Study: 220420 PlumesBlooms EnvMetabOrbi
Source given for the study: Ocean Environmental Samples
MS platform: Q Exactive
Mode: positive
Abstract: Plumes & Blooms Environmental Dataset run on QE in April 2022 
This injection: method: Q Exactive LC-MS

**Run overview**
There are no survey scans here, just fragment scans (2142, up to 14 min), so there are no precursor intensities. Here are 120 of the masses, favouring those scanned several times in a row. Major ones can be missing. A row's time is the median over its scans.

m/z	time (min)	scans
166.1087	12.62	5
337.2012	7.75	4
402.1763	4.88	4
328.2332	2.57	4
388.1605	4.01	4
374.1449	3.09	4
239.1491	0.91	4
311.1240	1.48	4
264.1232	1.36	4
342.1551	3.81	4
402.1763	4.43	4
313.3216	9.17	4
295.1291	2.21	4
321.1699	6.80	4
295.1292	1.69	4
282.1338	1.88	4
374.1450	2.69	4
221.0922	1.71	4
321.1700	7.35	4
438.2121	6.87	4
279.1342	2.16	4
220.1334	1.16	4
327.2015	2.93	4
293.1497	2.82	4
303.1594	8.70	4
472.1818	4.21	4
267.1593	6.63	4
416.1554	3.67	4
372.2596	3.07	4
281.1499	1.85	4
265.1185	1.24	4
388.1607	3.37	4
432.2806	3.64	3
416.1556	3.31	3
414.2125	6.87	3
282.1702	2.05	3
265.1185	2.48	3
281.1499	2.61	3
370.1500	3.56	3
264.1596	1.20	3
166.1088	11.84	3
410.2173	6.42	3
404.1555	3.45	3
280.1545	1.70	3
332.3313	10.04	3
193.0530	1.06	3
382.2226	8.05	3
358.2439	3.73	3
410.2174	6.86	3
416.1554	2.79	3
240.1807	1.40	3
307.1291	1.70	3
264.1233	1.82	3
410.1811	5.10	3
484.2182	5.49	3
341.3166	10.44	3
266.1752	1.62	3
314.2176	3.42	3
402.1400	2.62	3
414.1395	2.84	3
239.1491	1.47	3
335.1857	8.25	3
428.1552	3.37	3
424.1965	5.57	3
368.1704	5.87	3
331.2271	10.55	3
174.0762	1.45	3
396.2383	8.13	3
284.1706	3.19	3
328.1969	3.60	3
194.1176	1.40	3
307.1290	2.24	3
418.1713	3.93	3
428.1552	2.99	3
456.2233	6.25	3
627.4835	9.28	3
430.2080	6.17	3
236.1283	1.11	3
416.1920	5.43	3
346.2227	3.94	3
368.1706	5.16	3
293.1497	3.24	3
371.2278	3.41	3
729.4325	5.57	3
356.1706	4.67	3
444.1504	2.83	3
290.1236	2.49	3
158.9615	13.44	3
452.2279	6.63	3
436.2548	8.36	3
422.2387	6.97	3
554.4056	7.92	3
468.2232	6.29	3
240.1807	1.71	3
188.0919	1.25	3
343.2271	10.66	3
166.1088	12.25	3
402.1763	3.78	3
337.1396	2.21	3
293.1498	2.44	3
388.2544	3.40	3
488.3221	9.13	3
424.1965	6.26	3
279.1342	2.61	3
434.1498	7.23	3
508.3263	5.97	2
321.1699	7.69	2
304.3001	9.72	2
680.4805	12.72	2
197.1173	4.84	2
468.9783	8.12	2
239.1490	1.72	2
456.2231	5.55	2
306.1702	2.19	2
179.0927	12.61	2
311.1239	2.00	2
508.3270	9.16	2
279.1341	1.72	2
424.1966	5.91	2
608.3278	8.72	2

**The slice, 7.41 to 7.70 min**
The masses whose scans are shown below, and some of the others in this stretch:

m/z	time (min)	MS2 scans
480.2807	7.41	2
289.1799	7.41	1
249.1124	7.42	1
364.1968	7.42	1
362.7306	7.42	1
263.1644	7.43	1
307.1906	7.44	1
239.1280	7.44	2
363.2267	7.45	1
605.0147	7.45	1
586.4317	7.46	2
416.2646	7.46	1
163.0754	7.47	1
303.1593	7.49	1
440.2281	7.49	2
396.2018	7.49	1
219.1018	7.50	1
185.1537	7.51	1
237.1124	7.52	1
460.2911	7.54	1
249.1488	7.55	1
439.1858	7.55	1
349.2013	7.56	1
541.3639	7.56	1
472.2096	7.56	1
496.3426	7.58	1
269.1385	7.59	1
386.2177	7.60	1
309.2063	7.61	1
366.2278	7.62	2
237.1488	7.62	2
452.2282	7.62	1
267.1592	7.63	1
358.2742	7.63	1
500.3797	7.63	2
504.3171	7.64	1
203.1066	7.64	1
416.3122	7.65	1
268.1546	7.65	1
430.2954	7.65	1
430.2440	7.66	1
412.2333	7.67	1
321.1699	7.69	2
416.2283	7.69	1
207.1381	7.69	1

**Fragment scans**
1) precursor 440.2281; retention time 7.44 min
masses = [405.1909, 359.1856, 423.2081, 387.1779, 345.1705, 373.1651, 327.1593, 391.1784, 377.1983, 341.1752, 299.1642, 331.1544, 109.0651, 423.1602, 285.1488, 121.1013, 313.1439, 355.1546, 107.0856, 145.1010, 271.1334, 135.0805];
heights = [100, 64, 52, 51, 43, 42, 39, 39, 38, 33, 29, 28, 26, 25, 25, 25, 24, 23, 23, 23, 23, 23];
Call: C22H34NO8+; most likely C22H30O8 as [M+NH4]+. No structure assigned.
Fragment ions:
405.1909 C22H29O7+ loss of H2O + NH3
373.1651 C21H25O6+
359.1856 C21H27O5+
355.1546 C21H23O5+
345.1705 C20H25O5+
341.1752 C21H25O4+
331.1544 C19H23O5+
327.1593 C20H23O4+
313.1439 C19H21O4+
299.1642 C19H23O3+
145.1010 C11H13+
135.0805 C9H11O+
121.1013 C9H13+
109.0651 C7H9O+
107.0856 C8H11+

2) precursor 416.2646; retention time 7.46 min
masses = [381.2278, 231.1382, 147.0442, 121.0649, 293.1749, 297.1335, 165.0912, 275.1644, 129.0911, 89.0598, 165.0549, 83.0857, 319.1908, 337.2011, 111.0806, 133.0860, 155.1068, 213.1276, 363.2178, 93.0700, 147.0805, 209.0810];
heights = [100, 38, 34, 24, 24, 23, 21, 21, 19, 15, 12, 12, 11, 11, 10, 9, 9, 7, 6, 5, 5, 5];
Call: C21H38NO7+; most likely C21H34O7 as [M+NH4]+. No structure assigned.
Fragment ions:
381.2278 C21H33O6+ loss of H2O + NH3
363.2178 C21H31O5+ loss of 2 H2O + NH3
337.2011 C19H29O5+
319.1908 C19H27O4+
213.1276 C15H17O+
209.0810 C11H13O4+
165.0912 C10H13O2+
165.0549 C9H9O3+
155.1068 C9H15O2+
147.0805 C10H11O+
147.0442 C9H7O2+
133.0860 C6H13O3+
129.0911 C7H13O2+
121.0649 C8H9O+
111.0806 C7H11O+
93.0700 C7H9+
89.0598 C4H9O2+
83.0857 C6H11+

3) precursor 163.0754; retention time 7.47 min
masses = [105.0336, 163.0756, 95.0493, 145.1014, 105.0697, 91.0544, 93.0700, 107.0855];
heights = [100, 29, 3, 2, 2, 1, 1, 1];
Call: Ion formula C10H11O2+; adduct and structure open.
Fragment ions:
163.0756 precursor
105.0336 C7H5O+ loss of C3H6O

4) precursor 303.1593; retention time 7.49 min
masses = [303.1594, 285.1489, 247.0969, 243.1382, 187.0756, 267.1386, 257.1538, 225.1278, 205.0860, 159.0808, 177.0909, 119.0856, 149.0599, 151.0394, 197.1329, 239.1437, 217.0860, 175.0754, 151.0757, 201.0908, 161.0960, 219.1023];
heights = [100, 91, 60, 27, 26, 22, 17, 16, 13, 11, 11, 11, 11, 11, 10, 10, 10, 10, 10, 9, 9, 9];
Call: Ion formula C18H23O4+; adduct and structure open.
Fragment ions:
303.1594 precursor
285.1489 C18H21O3+ loss of H2O
267.1386 C18H19O2+ loss of 2 H2O
257.1538 C17H21O2+ loss of CH2O2
247.0969 C14H15O4+ loss of C4H8
243.1382 C16H19O2+ loss of C2H4O2
239.1437 C17H19O+ loss of CH2O2 + H2O
225.1278 C16H17O+ loss of C2H6O3
219.1023 C13H15O3+ loss of C5H8O
217.0860 C13H13O3+ loss of C5H10O
205.0860 C12H13O3+ loss of C6H10O
201.0908 C13H13O2+
197.1329 C15H17+
187.0756 C12H11O2+
177.0909 C11H13O2+
175.0754 C11H11O2+
161.0960 C11H13O+
159.0808 C11H11O+
151.0757 C9H11O2+
151.0394 C8H7O3+
149.0599 C9H9O2+
119.0856 C9H11+

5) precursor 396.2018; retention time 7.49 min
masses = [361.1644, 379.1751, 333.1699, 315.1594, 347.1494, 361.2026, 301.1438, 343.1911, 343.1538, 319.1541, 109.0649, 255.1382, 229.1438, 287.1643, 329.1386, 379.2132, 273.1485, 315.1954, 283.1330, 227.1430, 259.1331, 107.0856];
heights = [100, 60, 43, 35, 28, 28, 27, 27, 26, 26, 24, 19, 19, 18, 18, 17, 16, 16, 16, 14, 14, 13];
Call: C20H30NO7+; most likely C20H26O7 as [M+NH4]+. No structure assigned.
Fragment ions:
379.1751 C20H27O7+ loss of NH3
361.1644 C20H25O6+ loss of H2O + NH3
347.1494 C19H23O6+
343.1538 C20H23O5+ loss of 2 H2O + NH3
333.1699 C19H25O5+ loss of CH5NO2
329.1386 C19H21O5+
319.1541 C18H23O5+ loss of C2H7NO2
315.1594 C19H23O4+
301.1438 C18H21O4+
287.1643 C18H23O3+
283.1330 C18H19O3+
273.1485 C17H21O3+
259.1331 C16H19O3+
255.1382 C17H19O2+
229.1438 C12H21O4+
227.1430 C16H19O+
109.0649 C7H9O+
107.0856 C8H11+

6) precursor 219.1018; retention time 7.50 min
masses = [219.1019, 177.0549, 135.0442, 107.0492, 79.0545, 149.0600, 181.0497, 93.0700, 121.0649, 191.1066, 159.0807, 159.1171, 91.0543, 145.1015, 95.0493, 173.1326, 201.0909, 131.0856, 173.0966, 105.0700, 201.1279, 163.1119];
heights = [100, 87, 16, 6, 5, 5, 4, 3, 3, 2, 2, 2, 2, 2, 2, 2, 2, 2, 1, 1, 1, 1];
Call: Ion formula C13H15O3+; adduct and structure open.
Fragment ions:
219.1019 precursor
177.0549 C10H9O3+ loss of C3H6
149.0600 C9H9O2+ loss of C4H6O
135.0442 C8H7O2+ loss of C5H8O
107.0492 C7H7O+
79.0545 C6H7+

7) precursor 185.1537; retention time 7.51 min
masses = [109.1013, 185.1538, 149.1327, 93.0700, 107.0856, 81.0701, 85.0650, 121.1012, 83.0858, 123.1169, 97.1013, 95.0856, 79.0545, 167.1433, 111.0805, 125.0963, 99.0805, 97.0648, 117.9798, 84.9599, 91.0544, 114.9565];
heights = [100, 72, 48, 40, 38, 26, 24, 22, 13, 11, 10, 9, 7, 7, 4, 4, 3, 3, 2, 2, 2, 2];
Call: C11H21O2+; most likely C11H20O2 as [M+H]+. No structure assigned.
Fragment ions:
185.1538 precursor
167.1433 C11H19O+ loss of H2O
149.1327 C11H17+ loss of 2 H2O
125.0963 C8H13O+ loss of C3H8O
123.1169 C9H15+ loss of C2H6O2
121.1012 C9H13+
111.0805 C7H11O+ loss of C4H10O
109.1013 C8H13+ loss of C3H8O2
107.0856 C8H11+
97.1013 C7H13+ loss of C4H8O2
95.0856 C7H11+ loss of C4H10O2
93.0700 C7H9+
85.0650 C5H9O+
83.0858 C6H11+
81.0701 C6H9+
79.0545 C6H7+

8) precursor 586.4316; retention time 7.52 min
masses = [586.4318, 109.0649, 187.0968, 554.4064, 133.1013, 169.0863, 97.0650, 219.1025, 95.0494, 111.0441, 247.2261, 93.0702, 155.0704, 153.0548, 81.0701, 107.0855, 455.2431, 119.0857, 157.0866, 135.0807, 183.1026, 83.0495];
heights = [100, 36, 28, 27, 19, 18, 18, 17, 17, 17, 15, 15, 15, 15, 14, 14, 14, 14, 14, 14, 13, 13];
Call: C32H60NO8+; most likely C32H59NO8 as [M+H]+. No structure assigned. This scan alone may not settle the call.
Fragment ions:
586.4318 precursor
554.4064 C31H56NO7+ loss of CH4O
219.1025 C13H15O3+
187.0968 C9H15O4+
183.1026 C10H15O3+
169.0863 C9H13O3+
157.0866 C8H13O3+
155.0704 C8H11O3+
153.0548 C8H9O3+
135.0807 C9H11O+
133.1013 C10H13+
119.0857 C9H11+
111.0441 C6H7O2+
109.0649 C7H9O+
107.0855 C8H11+
97.0650 C6H9O+
95.0494 C6H7O+
93.0702 C7H9+
83.0495 C5H7O+
81.0701 C6H9+

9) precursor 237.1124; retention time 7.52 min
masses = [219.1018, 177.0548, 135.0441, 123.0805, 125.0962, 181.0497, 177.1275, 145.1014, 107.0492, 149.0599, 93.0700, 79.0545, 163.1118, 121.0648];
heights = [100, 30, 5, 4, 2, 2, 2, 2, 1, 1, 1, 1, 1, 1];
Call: C13H17O4+; most likely C13H16O4 as [M+H]+. No structure assigned.
Fragment ions:
219.1018 C13H15O3+ loss of H2O
177.0548 C10H9O3+ loss of C3H8O
135.0441 C8H7O2+

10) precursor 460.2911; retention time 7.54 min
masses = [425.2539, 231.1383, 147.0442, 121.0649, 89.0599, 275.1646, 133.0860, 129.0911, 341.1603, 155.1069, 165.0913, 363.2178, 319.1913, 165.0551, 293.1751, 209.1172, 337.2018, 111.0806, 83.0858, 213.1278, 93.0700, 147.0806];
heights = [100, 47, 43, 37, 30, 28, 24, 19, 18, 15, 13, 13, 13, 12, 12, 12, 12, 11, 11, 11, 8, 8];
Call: C23H42NO8+; most likely C23H38O8 as [M+NH4]+. No structure assigned. Likely class: Organooxygen compounds.
Fragment ions:
425.2539 C23H37O7+ loss of H2O + NH3
363.2178 C21H31O5+
231.1383 C15H19O2+
213.1278 C15H17O+
209.1172 C12H17O3+
165.0913 C10H13O2+
165.0551 C9H9O3+
155.1069 C9H15O2+
147.0806 C10H11O+
147.0442 C9H7O2+
133.0860 C6H13O3+
129.0911 C7H13O2+
121.0649 C8H9O+
111.0806 C7H11O+
93.0700 C7H9+
89.0599 C4H9O2+
83.0858 C6H11+

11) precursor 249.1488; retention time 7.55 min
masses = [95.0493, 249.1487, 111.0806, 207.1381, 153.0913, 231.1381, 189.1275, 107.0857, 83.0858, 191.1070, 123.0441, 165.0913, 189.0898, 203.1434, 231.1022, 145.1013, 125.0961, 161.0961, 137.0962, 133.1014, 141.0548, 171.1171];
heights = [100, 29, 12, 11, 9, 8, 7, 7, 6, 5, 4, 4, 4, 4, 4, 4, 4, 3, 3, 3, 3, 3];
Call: Ion formula C15H21O3+; adduct and structure open.
Fragment ions:
249.1487 precursor
231.1381 C15H19O2+ loss of H2O
207.1381 C13H19O2+ loss of C2H2O
191.1070 C12H15O2+ loss of C3H6O
189.1275 C13H17O+ loss of C2H4O2
153.0913 C9H13O2+ loss of C6H8O
123.0441 C7H7O2+
111.0806 C7H11O+
107.0857 C8H11+
95.0493 C6H7O+
83.0858 C6H11+

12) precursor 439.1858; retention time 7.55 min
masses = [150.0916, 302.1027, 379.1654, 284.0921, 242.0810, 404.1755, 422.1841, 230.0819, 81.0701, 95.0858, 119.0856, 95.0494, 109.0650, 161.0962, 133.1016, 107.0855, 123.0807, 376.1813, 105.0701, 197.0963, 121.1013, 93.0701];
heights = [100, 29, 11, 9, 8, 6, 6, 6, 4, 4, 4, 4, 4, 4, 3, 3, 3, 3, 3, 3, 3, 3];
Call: Ion formula probably C24H27N2O6+.
Fragment ions:
379.1654 C22H23N2O4+ loss of C2H4O2
302.1027 C16H16NO5+
284.0921 C16H14NO4+
242.0810 C14H12NO3+
230.0819 C13H12NO3+
150.0916 C9H12NO+
119.0856 C9H11+
95.0858 C7H11+
81.0701 C6H9+

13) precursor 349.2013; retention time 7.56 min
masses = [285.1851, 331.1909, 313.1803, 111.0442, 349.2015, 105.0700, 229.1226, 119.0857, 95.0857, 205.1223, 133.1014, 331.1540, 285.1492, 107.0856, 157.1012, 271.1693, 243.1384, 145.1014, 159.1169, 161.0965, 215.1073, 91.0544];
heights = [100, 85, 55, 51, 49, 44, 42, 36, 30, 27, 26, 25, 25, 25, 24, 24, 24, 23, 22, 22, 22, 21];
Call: Ion formula C20H29O5+; adduct and structure open. Likely class: Prenol lipids.
Fragment ions:
349.2015 precursor
331.1909 C20H27O4+ loss of H2O
313.1803 C20H25O3+ loss of 2 H2O
285.1851 C19H25O2+ loss of CH2O2 + H2O
285.1492 C18H21O3+
271.1693 C18H23O2+ loss of C2H6O3
243.1384 C16H19O2+
229.1226 C15H17O2+
215.1073 C14H15O2+
205.1223 C13H17O2+
161.0965 C11H13O+
159.1169 C12H15+
157.1012 C12H13+
145.1014 C11H13+
133.1014 C10H13+
119.0857 C9H11+
111.0442 C6H7O2+
107.0856 C8H11+
105.0700 C8H9+
95.0857 C7H11+
91.0544 C7H7+

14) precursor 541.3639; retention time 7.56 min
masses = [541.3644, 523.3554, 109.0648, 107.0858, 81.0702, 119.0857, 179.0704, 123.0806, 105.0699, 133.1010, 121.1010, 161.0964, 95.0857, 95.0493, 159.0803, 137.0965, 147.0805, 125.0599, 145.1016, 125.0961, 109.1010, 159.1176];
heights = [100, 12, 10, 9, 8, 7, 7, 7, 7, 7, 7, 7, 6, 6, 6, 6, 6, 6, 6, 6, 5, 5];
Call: Ion formula probably C32H49N2O5+.
Fragment ions:
541.3644 precursor
179.0704 C10H11O3+
161.0964 C11H13O+
159.1176 C12H15+
159.0803 C11H11O+
147.0805 C10H11O+
145.1016 C11H13+
137.0965 C9H13O+
133.1010 C10H13+
125.0961 C8H13O+
125.0599 C7H9O2+
123.0806 C8H11O+
121.1010 C9H13+
119.0857 C9H11+
109.1010 C8H13+
109.0648 C7H9O+
107.0858 C8H11+
105.0699 C8H9+
95.0857 C7H11+
95.0493 C6H7O+
81.0702 C6H9+

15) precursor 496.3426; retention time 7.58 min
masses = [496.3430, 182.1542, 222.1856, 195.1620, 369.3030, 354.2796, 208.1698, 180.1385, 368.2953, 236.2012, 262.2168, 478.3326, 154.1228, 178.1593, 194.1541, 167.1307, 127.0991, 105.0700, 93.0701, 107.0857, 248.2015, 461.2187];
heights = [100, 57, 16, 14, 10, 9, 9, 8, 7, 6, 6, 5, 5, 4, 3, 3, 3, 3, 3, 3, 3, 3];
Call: Ion formula C31H46NO4+; adduct and structure open.
Fragment ions:
496.3430 precursor
478.3326 C31H44NO3+ loss of H2O
369.3030 C25H39NO+•
368.2953 C25H38NO+
354.2796 C24H36NO+
262.2168 C17H28NO+
248.2015 C16H26NO+
236.2012 C15H26NO+
222.1856 C14H24NO+
208.1698 C13H22NO+
194.1541 C12H20NO+
182.1542 C11H20NO+
180.1385 C11H18NO+
178.1593 C12H20N+
154.1228 C9H16NO+
107.0857 C8H11+
105.0700 C8H9+
93.0701 C7H9+

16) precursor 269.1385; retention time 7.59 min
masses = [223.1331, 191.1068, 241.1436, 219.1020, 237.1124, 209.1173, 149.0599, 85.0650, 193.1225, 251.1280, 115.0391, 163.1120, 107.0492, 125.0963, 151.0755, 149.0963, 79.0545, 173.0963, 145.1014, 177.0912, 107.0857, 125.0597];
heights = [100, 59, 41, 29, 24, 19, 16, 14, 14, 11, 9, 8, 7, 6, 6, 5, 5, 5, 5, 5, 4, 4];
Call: Ion formula C14H21O5+; adduct and structure open.
Fragment ions:
251.1280 C14H19O4+ loss of H2O
241.1436 C13H21O4+ loss of CO
237.1124 C13H17O4+ loss of CH4O
223.1331 C13H19O3+ loss of CH2O2
219.1020 C13H15O3+
209.1173 C12H17O3+ loss of C2H4O2
193.1225 C12H17O2+ loss of C2H4O3
191.1068 C12H15O2+ loss of C2H6O3
177.0912 C11H13O2+ loss of C3H8O3
173.0963 C12H13O+
163.1120 C11H15O+
151.0755 C9H11O2+
149.0963 C10H13O+
149.0599 C9H9O2+
145.1014 C11H13+
125.0963 C8H13O+
115.0391 C5H7O3+
107.0492 C7H7O+
85.0650 C5H9O+
79.0545 C6H7+

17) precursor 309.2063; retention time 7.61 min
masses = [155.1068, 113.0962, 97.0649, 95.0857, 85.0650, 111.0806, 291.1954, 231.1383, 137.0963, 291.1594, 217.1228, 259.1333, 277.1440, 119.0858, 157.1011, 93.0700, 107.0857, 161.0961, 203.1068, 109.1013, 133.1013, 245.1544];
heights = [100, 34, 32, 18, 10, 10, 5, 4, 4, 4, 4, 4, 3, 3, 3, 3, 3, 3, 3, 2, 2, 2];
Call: Ion formula C18H29O4+; adduct and structure open.
Fragment ions:
291.1954 C18H27O3+ loss of H2O
231.1383 C15H19O2+
155.1068 C9H15O2+
137.0963 C9H13O+
113.0962 C7H13O+
111.0806 C7H11O+
97.0649 C6H9O+
95.0857 C7H11+
85.0650 C5H9O+

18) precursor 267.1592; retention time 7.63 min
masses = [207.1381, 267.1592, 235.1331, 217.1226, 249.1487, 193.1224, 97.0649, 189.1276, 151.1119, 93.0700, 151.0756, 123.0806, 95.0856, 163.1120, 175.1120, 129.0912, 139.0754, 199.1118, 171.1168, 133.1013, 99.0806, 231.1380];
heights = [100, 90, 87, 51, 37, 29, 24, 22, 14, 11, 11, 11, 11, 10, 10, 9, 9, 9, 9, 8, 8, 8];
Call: Ion formula C15H23O4+; adduct and structure open.
Fragment ions:
267.1592 precursor
249.1487 C15H21O3+ loss of H2O
235.1331 C14H19O3+ loss of CH4O
231.1380 C15H19O2+ loss of 2 H2O
217.1226 C14H17O2+
207.1381 C13H19O2+ loss of C2H4O2
199.1118 C14H15O+
193.1224 C12H17O2+ loss of C3H6O2
189.1276 C13H17O+ loss of C2H6O3
175.1120 C12H15O+ loss of C3H8O3
171.1168 C13H15+
163.1120 C11H15O+
151.1119 C10H15O+
151.0756 C9H11O2+
139.0754 C8H11O2+
133.1013 C10H13+
129.0912 C7H13O2+
123.0806 C8H11O+
99.0806 C6H11O+
97.0649 C6H9O+
95.0856 C7H11+
93.0700 C7H9+

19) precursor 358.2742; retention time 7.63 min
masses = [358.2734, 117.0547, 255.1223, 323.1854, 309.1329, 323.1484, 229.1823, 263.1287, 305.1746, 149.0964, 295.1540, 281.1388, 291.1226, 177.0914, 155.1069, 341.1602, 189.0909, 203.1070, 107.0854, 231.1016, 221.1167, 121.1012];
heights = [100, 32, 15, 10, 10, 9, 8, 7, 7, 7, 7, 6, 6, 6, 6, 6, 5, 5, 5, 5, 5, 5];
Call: Small ions: 155.1069 C9H15O2+, 149.0964 C10H13O+, 121.1012 C9H13+, 117.0547 C5H9O3+, 107.0854 C8H11+.

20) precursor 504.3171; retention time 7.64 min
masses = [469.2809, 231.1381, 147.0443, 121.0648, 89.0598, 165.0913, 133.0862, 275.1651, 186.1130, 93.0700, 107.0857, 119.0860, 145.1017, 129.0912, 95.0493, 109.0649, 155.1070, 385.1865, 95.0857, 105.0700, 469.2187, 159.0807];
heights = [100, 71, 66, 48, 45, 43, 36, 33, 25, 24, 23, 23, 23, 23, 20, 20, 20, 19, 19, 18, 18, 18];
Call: Ion formula probably C25H46NO9+.
Fragment ions:
469.2809 C25H41O8+ loss of H2O + NH3
275.1651 C17H23O3+
231.1381 C15H19O2+
186.1130 C9H16NO3+
165.0913 C10H13O2+
159.0807 C11H11O+
155.1070 C9H15O2+
147.0443 C9H7O2+
145.1017 C11H13+
133.0862 C6H13O3+
129.0912 C7H13O2+
121.0648 C8H9O+
119.0860 C9H11+
109.0649 C7H9O+
107.0857 C8H11+
105.0700 C8H9+
95.0857 C7H11+
95.0493 C6H7O+
93.0700 C7H9+
89.0598 C4H9O2+
Ranked candidates for C25H45NO9 [M+H]+:
0.23 Pederin, C=C1CC(OC)(C(O)C(=O)NC(OC)C2CC(O)C(C)(C)C(CC(COC)OC)O2)OC(C)C1C
0.77 something else

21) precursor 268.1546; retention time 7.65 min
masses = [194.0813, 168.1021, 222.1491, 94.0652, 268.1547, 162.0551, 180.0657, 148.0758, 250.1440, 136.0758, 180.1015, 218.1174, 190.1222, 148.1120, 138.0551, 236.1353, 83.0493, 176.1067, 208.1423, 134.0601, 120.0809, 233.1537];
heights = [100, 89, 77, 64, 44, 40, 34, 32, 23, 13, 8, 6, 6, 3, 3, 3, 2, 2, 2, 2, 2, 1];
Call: C14H22NO4+; most likely C14H21NO4 as [M+H]+. No structure assigned.
Fragment ions:
268.1547 precursor
250.1440 C14H20NO3+ loss of H2O
222.1491 C13H20NO2+ loss of CH2O2
218.1174 C13H16NO2+
194.0813 C10H12NO3+ loss of C4H10O
190.1222 C12H16NO+ loss of C2H6O3
180.1015 C10H14NO2+ loss of C4H8O2
180.0657 C9H10NO3+ loss of C5H12O
168.1021 C9H14NO2+
148.0758 C9H10NO+
136.0758 C8H10NO+
94.0652 C6H8N+

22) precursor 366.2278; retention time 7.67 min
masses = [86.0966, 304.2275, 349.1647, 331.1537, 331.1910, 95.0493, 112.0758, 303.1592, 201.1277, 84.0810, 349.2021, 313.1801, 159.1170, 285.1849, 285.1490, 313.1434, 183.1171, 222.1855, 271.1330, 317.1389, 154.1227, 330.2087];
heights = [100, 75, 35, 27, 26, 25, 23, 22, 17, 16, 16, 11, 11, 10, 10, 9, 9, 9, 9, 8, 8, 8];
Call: Ion formula C20H32NO5+; adduct and structure open.
Fragment ions:
349.2021 C20H29O5+ loss of NH3
331.1910 C20H27O4+ loss of H2O + NH3
313.1801 C20H25O3+ loss of 2 H2O + NH3
304.2275 C19H30NO2+ loss of CH2O3
303.1592 C18H23O4+
285.1849 C19H25O2+
285.1490 C18H21O3+
271.1330 C17H19O3+
222.1855 C14H24NO+
201.1277 C14H17O+
183.1171 C14H15+
159.1170 C12H15+
154.1227 C9H16NO+
95.0493 C6H7O+

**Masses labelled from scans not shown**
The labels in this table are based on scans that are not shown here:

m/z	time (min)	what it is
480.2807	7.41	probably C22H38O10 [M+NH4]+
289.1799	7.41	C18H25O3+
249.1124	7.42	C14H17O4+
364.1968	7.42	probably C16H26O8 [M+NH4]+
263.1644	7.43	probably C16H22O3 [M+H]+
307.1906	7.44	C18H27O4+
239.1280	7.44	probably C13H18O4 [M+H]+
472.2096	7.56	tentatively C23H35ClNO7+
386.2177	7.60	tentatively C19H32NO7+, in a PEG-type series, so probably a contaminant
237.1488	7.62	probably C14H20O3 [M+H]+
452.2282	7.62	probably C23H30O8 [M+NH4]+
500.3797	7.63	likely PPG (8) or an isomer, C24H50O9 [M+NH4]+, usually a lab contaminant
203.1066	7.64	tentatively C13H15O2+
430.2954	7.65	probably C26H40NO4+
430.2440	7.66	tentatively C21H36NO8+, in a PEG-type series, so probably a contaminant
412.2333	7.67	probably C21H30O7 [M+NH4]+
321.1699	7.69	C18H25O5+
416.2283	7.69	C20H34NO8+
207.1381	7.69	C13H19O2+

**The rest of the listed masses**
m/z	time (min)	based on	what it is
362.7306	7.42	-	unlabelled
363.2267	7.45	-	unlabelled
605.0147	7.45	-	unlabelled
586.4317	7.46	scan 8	probably C32H59NO8 [M+H]+
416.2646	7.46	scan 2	probably C21H34O7 [M+NH4]+
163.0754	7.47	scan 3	C10H11O2+
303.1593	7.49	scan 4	C18H23O4+
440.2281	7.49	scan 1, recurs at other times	probably C22H30O8 [M+NH4]+ (perhaps background, or a peak's tail)
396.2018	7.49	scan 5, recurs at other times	probably C20H26O7 [M+NH4]+ (perhaps background, or a peak's tail)
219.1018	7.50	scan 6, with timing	probably [M+H-H2O]+ of the molecule that gives 237.1124 (C13H16O4)
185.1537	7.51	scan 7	probably C11H20O2 [M+H]+
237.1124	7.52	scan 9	probably C13H16O4 [M+H]+
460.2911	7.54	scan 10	probably C23H38O8 [M+NH4]+
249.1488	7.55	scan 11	C15H21O3+
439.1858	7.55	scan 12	tentatively C24H27N2O6+
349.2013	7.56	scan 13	C20H29O5+
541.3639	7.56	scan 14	tentatively C32H49N2O5+
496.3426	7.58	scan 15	C31H46NO4+
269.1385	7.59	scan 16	C14H21O5+
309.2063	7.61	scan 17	C18H29O4+
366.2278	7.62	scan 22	C20H32NO5+
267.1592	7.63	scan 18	C15H23O4+
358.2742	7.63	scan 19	unlabelled
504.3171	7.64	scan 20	tentatively C25H46NO9+
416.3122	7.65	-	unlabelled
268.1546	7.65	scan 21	probably C14H21NO4 [M+H]+

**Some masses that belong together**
- At 7.52 min, 2 masses probably come from one molecule, C13H16O4: 237.1124 [M+H]+ and 219.1018 [M+H-H2O]+.